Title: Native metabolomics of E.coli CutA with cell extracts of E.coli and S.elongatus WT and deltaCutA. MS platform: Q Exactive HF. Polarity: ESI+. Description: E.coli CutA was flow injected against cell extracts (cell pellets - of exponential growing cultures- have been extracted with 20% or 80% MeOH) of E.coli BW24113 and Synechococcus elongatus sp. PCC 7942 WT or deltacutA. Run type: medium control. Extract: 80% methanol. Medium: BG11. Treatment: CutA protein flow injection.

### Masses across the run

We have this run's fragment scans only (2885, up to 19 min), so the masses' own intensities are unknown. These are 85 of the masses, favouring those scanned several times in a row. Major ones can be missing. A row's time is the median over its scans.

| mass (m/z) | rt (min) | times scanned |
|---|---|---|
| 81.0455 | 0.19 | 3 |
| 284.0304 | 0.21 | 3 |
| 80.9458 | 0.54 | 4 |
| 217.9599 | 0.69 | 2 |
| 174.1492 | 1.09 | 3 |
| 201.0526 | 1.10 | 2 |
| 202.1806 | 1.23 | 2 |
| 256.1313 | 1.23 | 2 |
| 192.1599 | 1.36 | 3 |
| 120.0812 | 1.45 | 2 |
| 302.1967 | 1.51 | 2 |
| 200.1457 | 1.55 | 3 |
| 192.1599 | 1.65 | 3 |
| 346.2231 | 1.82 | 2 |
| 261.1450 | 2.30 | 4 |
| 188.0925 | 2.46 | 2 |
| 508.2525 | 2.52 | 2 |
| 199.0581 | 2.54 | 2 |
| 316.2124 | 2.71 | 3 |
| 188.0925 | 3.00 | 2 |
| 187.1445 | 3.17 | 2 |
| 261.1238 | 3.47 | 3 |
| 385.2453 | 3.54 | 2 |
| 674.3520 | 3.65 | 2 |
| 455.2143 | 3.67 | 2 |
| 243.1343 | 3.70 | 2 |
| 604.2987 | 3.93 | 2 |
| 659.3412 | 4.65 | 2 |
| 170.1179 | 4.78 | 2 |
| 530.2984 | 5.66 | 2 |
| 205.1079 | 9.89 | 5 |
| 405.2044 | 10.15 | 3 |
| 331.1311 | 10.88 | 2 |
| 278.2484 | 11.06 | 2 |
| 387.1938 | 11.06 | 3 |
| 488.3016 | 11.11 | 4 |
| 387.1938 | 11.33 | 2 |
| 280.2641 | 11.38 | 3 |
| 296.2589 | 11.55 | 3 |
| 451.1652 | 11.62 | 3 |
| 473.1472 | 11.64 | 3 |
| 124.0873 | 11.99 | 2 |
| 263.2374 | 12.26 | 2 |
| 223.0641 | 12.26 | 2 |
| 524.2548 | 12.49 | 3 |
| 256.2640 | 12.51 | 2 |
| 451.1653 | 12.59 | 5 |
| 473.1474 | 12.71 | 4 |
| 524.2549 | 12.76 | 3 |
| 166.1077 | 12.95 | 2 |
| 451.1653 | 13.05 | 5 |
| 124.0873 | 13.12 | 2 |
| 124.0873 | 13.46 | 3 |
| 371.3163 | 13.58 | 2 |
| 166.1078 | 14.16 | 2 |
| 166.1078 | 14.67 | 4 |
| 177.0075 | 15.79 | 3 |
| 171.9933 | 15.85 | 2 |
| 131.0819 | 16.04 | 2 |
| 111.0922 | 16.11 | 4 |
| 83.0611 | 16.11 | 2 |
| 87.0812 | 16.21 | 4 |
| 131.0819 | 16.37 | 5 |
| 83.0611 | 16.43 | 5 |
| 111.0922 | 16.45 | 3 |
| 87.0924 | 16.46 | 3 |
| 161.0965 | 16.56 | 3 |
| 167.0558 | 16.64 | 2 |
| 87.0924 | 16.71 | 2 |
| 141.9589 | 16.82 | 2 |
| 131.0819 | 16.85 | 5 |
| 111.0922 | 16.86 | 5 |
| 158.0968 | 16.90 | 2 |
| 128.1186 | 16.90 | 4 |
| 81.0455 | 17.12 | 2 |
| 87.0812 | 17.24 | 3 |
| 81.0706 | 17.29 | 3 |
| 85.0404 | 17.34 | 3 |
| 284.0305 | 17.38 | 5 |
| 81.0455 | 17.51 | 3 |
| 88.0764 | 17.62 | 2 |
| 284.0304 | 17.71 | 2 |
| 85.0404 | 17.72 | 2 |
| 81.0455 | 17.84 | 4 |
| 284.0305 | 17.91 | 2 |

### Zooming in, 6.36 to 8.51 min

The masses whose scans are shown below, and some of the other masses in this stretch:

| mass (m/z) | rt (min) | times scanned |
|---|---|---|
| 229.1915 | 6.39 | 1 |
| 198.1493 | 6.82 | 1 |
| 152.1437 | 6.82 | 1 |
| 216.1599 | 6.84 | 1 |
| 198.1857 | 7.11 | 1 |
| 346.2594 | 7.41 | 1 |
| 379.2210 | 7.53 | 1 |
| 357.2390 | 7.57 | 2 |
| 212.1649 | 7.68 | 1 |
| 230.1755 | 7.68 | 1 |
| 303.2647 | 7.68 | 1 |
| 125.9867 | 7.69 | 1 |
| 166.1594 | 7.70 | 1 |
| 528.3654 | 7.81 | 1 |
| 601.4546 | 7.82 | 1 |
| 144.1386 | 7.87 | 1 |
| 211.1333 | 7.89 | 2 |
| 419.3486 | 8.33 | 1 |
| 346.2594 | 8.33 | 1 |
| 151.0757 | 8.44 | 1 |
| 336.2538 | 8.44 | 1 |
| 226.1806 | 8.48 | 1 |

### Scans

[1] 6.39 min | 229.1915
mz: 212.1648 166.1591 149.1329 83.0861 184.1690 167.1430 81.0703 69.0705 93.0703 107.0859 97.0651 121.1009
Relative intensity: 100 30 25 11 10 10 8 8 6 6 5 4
The ion is C12H25N2O2+.
Chance of each structure for C12H24N2O2 [M+H]+: Dodecanediamide, NC(=O)CCCCCCCCCCC(N)=O (36%); not listed (64%)
Assigned peaks: 69.0705: C5H9+ (C7H16N2O2 lost); 81.0703: C6H9+ (C6H16N2O2 lost); 83.0861: C6H11+ (C6H14N2O2 lost); 93.0703: C7H9+; 97.0651: C6H9O+ (C6H16N2O lost); 107.0859: C8H11+; 121.1009: C9H13+; 149.1329: C11H17+; 166.1591: C11H20N+ (CH5NO2 lost); 167.1430: C11H19O+ (CH6N2O lost); 212.1648: C12H22NO2+ (NH3 lost)

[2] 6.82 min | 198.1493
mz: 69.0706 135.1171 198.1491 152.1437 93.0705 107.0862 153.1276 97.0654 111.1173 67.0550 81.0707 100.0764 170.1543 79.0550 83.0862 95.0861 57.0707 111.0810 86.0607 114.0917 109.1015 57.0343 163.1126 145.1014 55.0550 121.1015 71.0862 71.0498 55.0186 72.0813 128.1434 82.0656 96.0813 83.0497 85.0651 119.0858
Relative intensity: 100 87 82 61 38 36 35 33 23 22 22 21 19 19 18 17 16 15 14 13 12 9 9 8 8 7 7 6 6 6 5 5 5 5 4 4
The ion is C11H20NO2+.
Chance of each structure: azacyclododecane-2,12-dione, O=C1CCCCCCCCCC(=O)N1 as [M+H]+ (9%); 11-amino-11-oxoundecanoic acid, NC(=O)CCCCCCCCCC(=O)O as [M+H-H2O]+ (in silico) (3%); not listed (88%)
Assigned peaks: 55.0186: C3H3O+ (C8H17NO lost); 55.0550: C4H7+ (C7H13NO2 lost); 57.0343: C3H5O+ (C8H15NO lost); 57.0707: C4H9+ (C7H11NO2 lost); 67.0550: C5H7+ (C6H13NO2 lost); 69.0706: C5H9+ (C6H11NO2 lost); 71.0498: C4H7O+ (C7H13NO lost); 71.0862: C5H11+ (C6H9NO2 lost); 72.0813: C4H10N+ (C7H10O2 lost); 79.0550: C6H7+ (C5H13NO2 lost); 81.0707: C6H9+ (C5H11NO2 lost); 82.0656: C5H8N+ (C6H12O2 lost); 83.0497: C5H7O+ (C6H13NO lost); 83.0862: C6H11+ (C5H9NO2 lost); 85.0651: C5H9O+ (C6H11NO lost); 86.0607: C4H8NO+ (C7H12O lost); 93.0705: C7H9+ (C4H11NO2 lost); 95.0861: C7H11+ (C4H9NO2 lost); 96.0813: C6H10N+ (C5H10O2 lost); 97.0654: C6H9O+ (C5H11NO lost); 100.0764: C5H10NO+ (C6H10O lost); 107.0862: C8H11+ (C3H9NO2 lost); 109.1015: C8H13+ (C3H7NO2 lost); 111.0810: C7H11O+ (C4H9NO lost); 111.1173: C8H15+ (C3H5NO2 lost); 114.0917: C6H12NO+ (C5H8O lost); 119.0858: C9H11+; 121.1015: C9H13+ (C2H7NO2 lost); 128.1434: C8H18N+ (C3H2O2 lost); 135.1171: C10H15+ (CH5NO2 lost); 145.1014: C11H13+ (2 H2O + NH3 lost); 152.1437: C10H18N+ (CH2O2 lost); 153.1276: C10H17O+ (CH3NO lost); 163.1126: C11H15O+ (H2O + NH3 lost); 170.1543: C10H20NO+ (CO lost); 198.1491: C11H20NO2+ precursor

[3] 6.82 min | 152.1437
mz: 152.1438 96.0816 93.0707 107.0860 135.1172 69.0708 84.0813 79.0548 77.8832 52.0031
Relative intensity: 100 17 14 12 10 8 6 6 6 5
The ion is C10H18N+.
Assigned peaks: 69.0708: C5H9+ (C5H9N lost); 79.0548: C6H7+ (C4H11N lost); 84.0813: C5H10N+ (C5H8 lost); 93.0707: C7H9+ (C3H9N lost); 96.0816: C6H10N+ (C4H8 lost); 107.0860: C8H11+ (C2H7N lost); 135.1172: C10H15+ (NH3 lost); 152.1438: C10H18N+ precursor

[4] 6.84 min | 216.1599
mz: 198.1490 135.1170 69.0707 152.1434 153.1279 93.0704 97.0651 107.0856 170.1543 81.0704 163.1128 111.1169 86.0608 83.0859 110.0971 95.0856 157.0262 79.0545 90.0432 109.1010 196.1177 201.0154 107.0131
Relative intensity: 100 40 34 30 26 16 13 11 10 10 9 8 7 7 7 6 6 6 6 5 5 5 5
Ion C11H22NO3+, likely [M+H]+ of C11H21NO3; structure open.
Chance of each structure for C11H21NO3 [M+H]+: 11-amino-11-oxoundecanoic acid, NC(=O)CCCCCCCCCC(=O)O (in silico) (19%); 11-amino-2-oxoundecanoic acid, NCCCCCCCCCC(=O)C(=O)O (3%); not listed (78%)
Assigned peaks: 69.0707: C5H9+ (C6H13NO3 lost); 79.0545: C6H7+; 81.0704: C6H9+ (C5H13NO3 lost); 83.0859: C6H11+ (C5H11NO3 lost); 86.0608: C4H8NO+ (C7H14O2 lost); 93.0704: C7H9+; 95.0856: C7H11+ (C4H11NO3 lost); 97.0651: C6H9O+ (C5H13NO2 lost); 107.0856: C8H11+; 109.1010: C8H13+ (C3H9NO3 lost); 110.0971: C7H12N+ (C4H10O3 lost); 111.1169: C8H15+ (C3H7NO3 lost); 135.1170: C10H15+; 152.1434: C10H18N+ (CH2O2 + H2O lost); 153.1279: C10H17O+ (CH5NO2 lost); 163.1128: C11H15O+ (2 H2O + NH3 lost); 170.1543: C10H20NO+ (CH2O2 lost); 198.1490: C11H20NO2+ (H2O lost)

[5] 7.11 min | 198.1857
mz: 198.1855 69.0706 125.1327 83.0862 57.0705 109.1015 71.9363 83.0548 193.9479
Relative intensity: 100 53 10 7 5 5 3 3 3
The ion is C12H24NO+.
Assigned peaks: 57.0705: C4H9+ (C8H15NO lost); 69.0706: C5H9+ (C7H15NO lost); 83.0862: C6H11+ (C6H13NO lost); 109.1015: C8H13+ (C4H11NO lost); 125.1327: C9H17+ (C3H7NO lost); 198.1855: C12H24NO+ precursor

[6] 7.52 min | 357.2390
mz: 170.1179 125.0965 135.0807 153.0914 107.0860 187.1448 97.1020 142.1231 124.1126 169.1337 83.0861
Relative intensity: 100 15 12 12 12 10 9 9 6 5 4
Ion C18H33N2O5+, likely [M+H]+ of C18H32N2O5; structure open.
Chance of each structure for C18H32N2O5 [M+H]+: NC(=O)CCCCCCCC(=O)NC(=O)CCCCCCCC(=O)O (in silico) (19%); not listed (81%)
Assigned peaks: 83.0861: C6H11+; 97.1020: C7H13+; 107.0860: C8H11+; 124.1126: C8H14N+; 125.0965: C8H13O+; 135.0807: C9H11O+; 142.1231: C8H16NO+; 153.0914: C9H13O2+; 169.1337: C9H17N2O+ (C9H16O4 lost); 170.1179: C9H16NO2+ (C9H17NO3 lost); 187.1448: C9H19N2O2+ (C9H14O3 lost)

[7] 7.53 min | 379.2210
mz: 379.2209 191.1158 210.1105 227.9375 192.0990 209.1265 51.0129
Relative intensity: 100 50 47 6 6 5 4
Elutes with scan 6, and together they fit one molecule, C18H32N2O5, as [M+H]+ there and [M+Na]+ here. The ion is then C18H32N2NaO5+.
Assigned peaks: 191.1158: C9H16N2NaO+ (C9H16O4 lost); 209.1265: C9H18N2NaO2+ (C9H14O3 lost); 210.1105: C9H17NNaO3+ (C9H15NO2 lost); 379.2209: C18H32N2NaO5+ precursor

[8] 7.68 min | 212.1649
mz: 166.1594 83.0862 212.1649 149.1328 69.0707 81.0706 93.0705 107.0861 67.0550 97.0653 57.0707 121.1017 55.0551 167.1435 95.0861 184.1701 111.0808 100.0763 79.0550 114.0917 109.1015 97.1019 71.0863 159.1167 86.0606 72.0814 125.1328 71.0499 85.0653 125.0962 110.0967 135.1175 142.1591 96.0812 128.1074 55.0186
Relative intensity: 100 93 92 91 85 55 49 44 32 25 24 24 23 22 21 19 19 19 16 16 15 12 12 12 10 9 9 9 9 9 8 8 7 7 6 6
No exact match. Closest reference: Dodecanedioic acid, O=C(O)CCCCCCCCCCC(=O)O ([M+H-H2O]+ 213.1485), shifted by -0.9840 (+HN -O). (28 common, 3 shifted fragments) That gives C12H22NO2+. Most simply O replaced by NH (such as acid to amide), position undetermined. Treat the relationship as a lead only.
Assigned peaks: 55.0551: C4H7+ (C8H15NO2 lost); 57.0707: C4H9+ (C8H13NO2 lost); 67.0550: C5H7+ (C7H15NO2 lost); 69.0707: C5H9+ (C7H13NO2 lost); 71.0499: C4H7O+ (C8H15NO lost); 71.0863: C5H11+ (C7H11NO2 lost); 79.0550: C6H7+ (C6H15NO2 lost); 81.0706: C6H9+ (C6H13NO2 lost); 83.0862: C6H11+ (C6H11NO2 lost); 85.0653: C5H9O+ (C7H13NO lost); 93.0705: C7H9+ (C5H13NO2 lost); 95.0861: C7H11+ (C5H11NO2 lost); 96.0812: C6H10N+ (C6H12O2 lost); 97.0653: C6H9O+ (C6H13NO lost); 97.1019: C7H13+ (C5H9NO2 lost); 107.0861: C8H11+ (C4H11NO2 lost); 109.1015: C8H13+ (C4H9NO2 lost); 110.0967: C7H12N+ (C5H10O2 lost); 111.0808: C7H11O+ (C5H11NO lost); 114.0917: C6H12NO+ (C6H10O lost); 121.1017: C9H13+ (C3H9NO2 lost); 125.0962: C8H13O+ (C4H9NO lost); 125.1328: C9H17+ (C3H5NO2 lost); 135.1175: C10H15+ (C2H7NO2 lost); 149.1328: C11H17+ (CH5NO2 lost); 159.1167: C12H15+ (2 H2O + NH3 lost); 166.1594: C11H20N+ (CH2O2 lost); 167.1435: C11H19O+ (CH3NO lost); 212.1649: C12H22NO2+ precursor

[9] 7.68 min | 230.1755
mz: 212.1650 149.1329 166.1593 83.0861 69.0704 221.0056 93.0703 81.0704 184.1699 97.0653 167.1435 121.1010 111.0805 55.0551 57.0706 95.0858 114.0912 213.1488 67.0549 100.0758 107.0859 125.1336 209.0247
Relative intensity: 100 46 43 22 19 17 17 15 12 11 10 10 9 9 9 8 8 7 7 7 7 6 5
Ion C12H24NO3+, likely [M+H]+ of C12H23NO3; structure open.
Chance of each structure for C12H23NO3 [M+H]+: 12-amino-12-oxododecanoic acid, NC(=O)CCCCCCCCCCC(=O)O (in silico) (21%); not listed (79%)
Assigned peaks: 55.0551: C4H7+ (C8H17NO3 lost); 57.0706: C4H9+ (C8H15NO3 lost); 67.0549: C5H7+ (C7H17NO3 lost); 69.0704: C5H9+ (C7H15NO3 lost); 81.0704: C6H9+ (C6H15NO3 lost); 83.0861: C6H11+ (C6H13NO3 lost); 93.0703: C7H9+; 95.0858: C7H11+ (C5H13NO3 lost); 97.0653: C6H9O+ (C6H15NO2 lost); 100.0758: C5H10NO+ (C7H14O2 lost); 107.0859: C8H11+; 111.0805: C7H11O+ (C5H13NO2 lost); 114.0912: C6H12NO+ (C6H12O2 lost); 121.1010: C9H13+; 125.1336: C9H17+ (C3H7NO3 lost); 149.1329: C11H17+; 166.1593: C11H20N+ (CH2O2 + H2O lost); 167.1435: C11H19O+ (CH5NO2 lost); 184.1699: C11H22NO+ (CH2O2 lost); 212.1650: C12H22NO2+ (H2O lost); 213.1488: C12H21O3+ (NH3 lost)

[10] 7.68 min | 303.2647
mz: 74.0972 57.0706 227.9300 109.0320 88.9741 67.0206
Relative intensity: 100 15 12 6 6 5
Small ions: 74.0972 C4H12N+. Tentative formulas, best first: C16H35N2O3+ 0.24. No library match.

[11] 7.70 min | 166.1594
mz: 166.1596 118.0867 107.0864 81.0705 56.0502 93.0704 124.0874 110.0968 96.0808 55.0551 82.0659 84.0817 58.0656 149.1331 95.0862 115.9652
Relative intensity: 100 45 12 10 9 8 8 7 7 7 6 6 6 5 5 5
The ion is C11H20N+. Possibly formed in the source.
Assigned peaks: 55.0551: C4H7+ (C7H13N lost); 56.0502: C3H6N+ (C8H14 lost); 58.0656: C3H8N+ (C8H12 lost); 81.0705: C6H9+ (C5H11N lost); 82.0659: C5H8N+ (C6H12 lost); 84.0817: C5H10N+ (C6H10 lost); 93.0704: C7H9+ (C4H11N lost); 95.0862: C7H11+ (C4H9N lost); 96.0808: C6H10N+ (C5H10 lost); 107.0864: C8H11+ (C3H9N lost); 110.0968: C7H12N+ (C4H8 lost); 149.1331: C11H17+ (NH3 lost); 166.1596: C11H20N+ precursor

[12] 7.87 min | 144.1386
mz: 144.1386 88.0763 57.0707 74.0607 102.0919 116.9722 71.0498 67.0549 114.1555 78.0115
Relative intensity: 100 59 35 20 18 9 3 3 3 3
Best ion formula, uncertain: C8H18NO+. This spectrum alone may not be enough to confirm it.
Chance of each structure for C8H17NO [M+H]+: Octanamide, CCCCCCCC(N)=O (35%); not listed (65%)
Assigned peaks: 57.0707: C4H9+ (C4H9NO lost); 67.0549: C5H7+; 71.0498: C4H7O+ (C4H11N lost); 74.0607: C3H8NO+ (C5H10 lost); 88.0763: C4H10NO+ (C4H8 lost); 102.0919: C5H12NO+ (C3H6 lost); 144.1386: C8H18NO+ precursor

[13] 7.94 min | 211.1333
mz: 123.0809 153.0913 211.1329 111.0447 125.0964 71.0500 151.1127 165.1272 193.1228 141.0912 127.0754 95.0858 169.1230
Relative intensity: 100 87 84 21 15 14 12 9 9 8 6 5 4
The ion is C12H19O3+.
Assigned peaks: 71.0500: C4H7O+ (C8H12O2 lost); 95.0858: C7H11+ (C5H8O3 lost); 111.0447: C6H7O2+ (C6H12O lost); 123.0809: C8H11O+ (C4H8O2 lost); 125.0964: C8H13O+ (C4H6O2 lost); 127.0754: C7H11O2+ (C5H8O lost); 141.0912: C8H13O2+ (C4H6O lost); 151.1127: C10H15O+ (C2H4O2 lost); 153.0913: C9H13O2+ (C3H6O lost); 165.1272: C11H17O+ (CH2O2 lost); 169.1230: C10H17O2+ (C2H2O lost); 193.1228: C12H17O2+ (H2O lost); 211.1329: C12H19O3+ precursor

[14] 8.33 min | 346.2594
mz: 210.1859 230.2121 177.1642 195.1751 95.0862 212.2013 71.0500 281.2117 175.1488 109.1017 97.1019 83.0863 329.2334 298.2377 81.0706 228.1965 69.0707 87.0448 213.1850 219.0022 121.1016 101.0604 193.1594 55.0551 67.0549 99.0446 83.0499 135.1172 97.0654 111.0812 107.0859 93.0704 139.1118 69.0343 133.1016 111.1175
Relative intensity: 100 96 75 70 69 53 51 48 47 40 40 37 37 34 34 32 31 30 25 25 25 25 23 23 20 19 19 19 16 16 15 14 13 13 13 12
The ion is C18H36NO5+.
Assigned peaks: 55.0551: C4H7+; 67.0549: C5H7+; 69.0343: C4H5O+; 69.0707: C5H9+; 71.0500: C4H7O+; 81.0706: C6H9+; 83.0499: C5H7O+; 83.0863: C6H11+; 87.0448: C4H7O2+; 93.0704: C7H9+; 95.0862: C7H11+; 97.0654: C6H9O+; 97.1019: C7H13+; 99.0446: C5H7O2+; 101.0604: C5H9O2+; 107.0859: C8H11+; 109.1017: C8H13+; 111.0812: C7H11O+; 111.1175: C8H15+; 121.1016: C9H13+; 133.1016: C10H13+; 135.1172: C10H15+; 139.1118: C9H15O+; 175.1488: C13H19+; 177.1642: C13H21+; 195.1751: C13H23O+ (C5H13NO4 lost); 210.1859: C13H24NO+ (C5H12O4 lost); 212.2013: C13H26NO+ (C5H10O4 lost); 213.1850: C13H25O2+ (C5H11NO3 lost); 228.1965: C13H26NO2+ (C5H10O3 lost); 230.2121: C13H28NO2+ (C5H8O3 lost); 281.2117: C17H29O3+; 329.2334: C18H33O5+ (NH3 lost)

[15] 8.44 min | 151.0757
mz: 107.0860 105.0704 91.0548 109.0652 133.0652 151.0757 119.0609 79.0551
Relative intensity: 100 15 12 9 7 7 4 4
Ion C9H11O2+, likely [M+H]+ of C9H10O2; structure open. Likely class: Benzene and substituted derivatives.
Chance of each structure for C9H10O2 [M+H]+: 3,4-Dimethylbenzoic acid, Cc1ccc(C(=O)O)cc1C (23%); Hydrocinnamic acid, O=C(O)CCc1ccccc1 (9%); 3,5-dimethylbenzoic acid, Cc1cc(C)cc(C(=O)O)c1 (8%); 2,3-dimethylbenzoic acid, Cc1cccc(C(=O)O)c1C (7%); 2,4-dimethylbenzoic acid, Cc1ccc(C(=O)O)c(C)c1 (5%); not listed (48%)
Assigned peaks: 79.0551: C6H7+ (C3H4O2 lost); 91.0548: C7H7+ (C2H4O2 lost); 105.0704: C8H9+ (CH2O2 lost); 107.0860: C8H11+ (CO2 lost); 109.0652: C7H9O+ (C2H2O lost); 133.0652: C9H9O+ (H2O lost); 151.0757: C9H11O2+ precursor

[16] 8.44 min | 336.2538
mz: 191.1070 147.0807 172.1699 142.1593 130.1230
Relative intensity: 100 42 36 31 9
The ion is C20H34NO3+.
Assigned peaks: 130.1230: C7H16NO+; 142.1593: C9H20N+ (C11H14O3 lost); 147.0807: C10H11O+ (C10H23NO2 lost); 172.1699: C10H22NO+ (C10H12O2 lost); 191.1070: C12H15O2+ (C8H19NO lost)

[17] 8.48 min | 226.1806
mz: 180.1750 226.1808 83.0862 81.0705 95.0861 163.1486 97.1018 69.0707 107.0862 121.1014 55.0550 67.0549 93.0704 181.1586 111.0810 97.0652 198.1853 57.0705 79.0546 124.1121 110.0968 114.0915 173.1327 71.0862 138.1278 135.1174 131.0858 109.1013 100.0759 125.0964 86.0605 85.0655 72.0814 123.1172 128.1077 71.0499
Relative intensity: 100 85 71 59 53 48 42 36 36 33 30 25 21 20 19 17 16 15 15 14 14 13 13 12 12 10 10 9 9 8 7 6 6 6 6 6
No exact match. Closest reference: FA 13:1;O2 ([M+H-H2O]+ 227.1642), shifted by -0.9840 (+HN -O). (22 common, 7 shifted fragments) That gives C13H24NO2+. Most simply O replaced by NH (such as acid to amide), position undetermined. The formula is firmer than the structure.
Assigned peaks: 55.0550: C4H7+ (C9H17NO2 lost); 57.0705: C4H9+ (C9H15NO2 lost); 67.0549: C5H7+ (C8H17NO2 lost); 69.0707: C5H9+ (C8H15NO2 lost); 71.0499: C4H7O+ (C9H17NO lost); 71.0862: C5H11+ (C8H13NO2 lost); 72.0814: C4H10N+ (C9H14O2 lost); 79.0546: C6H7+ (C7H17NO2 lost); 81.0705: C6H9+ (C7H15NO2 lost); 83.0862: C6H11+ (C7H13NO2 lost); 85.0655: C5H9O+ (C8H15NO lost); 93.0704: C7H9+ (C6H15NO2 lost); 95.0861: C7H11+ (C6H13NO2 lost); 97.0652: C6H9O+ (C7H15NO lost); 97.1018: C7H13+ (C6H11NO2 lost); 100.0759: C5H10NO+ (C8H14O lost); 107.0862: C8H11+ (C5H13NO2 lost); 109.1013: C8H13+ (C5H11NO2 lost); 110.0968: C7H12N+ (C6H12O2 lost); 111.0810: C7H11O+ (C6H13NO lost); 114.0915: C6H12NO+ (C7H12O lost); 121.1014: C9H13+ (C4H11NO2 lost); 123.1172: C9H15+ (C4H9NO2 lost); 124.1121: C8H14N+ (C5H10O2 lost); 125.0964: C8H13O+ (C5H11NO lost); 128.1077: C7H14NO+ (C6H10O lost); 135.1174: C10H15+ (C3H9NO2 lost); 138.1278: C9H16N+ (C4H8O2 lost); 163.1486: C12H19+ (CH5NO2 lost); 180.1750: C12H22N+ (CH2O2 lost); 181.1586: C12H21O+ (CH3NO lost); 226.1808: C13H24NO2+ precursor

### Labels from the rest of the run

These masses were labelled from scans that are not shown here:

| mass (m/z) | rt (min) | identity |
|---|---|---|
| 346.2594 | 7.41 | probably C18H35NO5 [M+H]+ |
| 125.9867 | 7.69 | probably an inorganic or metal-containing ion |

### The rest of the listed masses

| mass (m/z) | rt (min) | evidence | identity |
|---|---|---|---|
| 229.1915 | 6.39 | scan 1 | C12H25N2O2+ |
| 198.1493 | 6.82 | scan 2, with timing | probably [M+H-H2O]+ of the molecule that gives 216.1599 (C11H21NO3) |
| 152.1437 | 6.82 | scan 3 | C10H18N+ |
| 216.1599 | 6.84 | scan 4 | probably C11H21NO3 [M+H]+ |
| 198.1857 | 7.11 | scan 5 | C12H24NO+ |
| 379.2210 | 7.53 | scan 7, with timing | probably [M+Na]+ of the molecule that gives 357.2390 (C18H32N2O5) |
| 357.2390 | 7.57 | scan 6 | probably C18H32N2O5 [M+H]+ |
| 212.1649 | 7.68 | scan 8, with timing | probably [M+H-H2O]+ of the molecule that gives 230.1755 (C12H23NO3) |
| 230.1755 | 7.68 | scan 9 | probably C12H23NO3 [M+H]+ |
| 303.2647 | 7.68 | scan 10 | unknown |
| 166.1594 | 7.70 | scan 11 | C11H20N+ |
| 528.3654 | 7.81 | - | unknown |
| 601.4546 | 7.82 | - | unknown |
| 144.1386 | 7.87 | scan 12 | tentatively C8H18NO+ |
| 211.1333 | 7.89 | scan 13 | C12H19O3+ |
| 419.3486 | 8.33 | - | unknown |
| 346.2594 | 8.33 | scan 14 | C18H36NO5+ |
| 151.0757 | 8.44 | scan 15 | probably C9H10O2 [M+H]+ |
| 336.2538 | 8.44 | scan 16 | C20H34NO3+ |
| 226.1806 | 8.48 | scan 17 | C13H24NO2+ |

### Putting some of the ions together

- At 6.84 min, 2 masses probably come from one molecule, C11H21NO3: 216.1599 [M+H]+ and 198.1493 [M+H-H2O]+.
- At 7.57 min, 2 masses probably come from one molecule, C18H32N2O5: 357.2390 [M+H]+ and 379.2210 [M+Na]+.
- At 7.68 min, 2 masses probably come from one molecule, C12H23NO3: 230.1755 [M+H]+ and 212.1649 [M+H-H2O]+.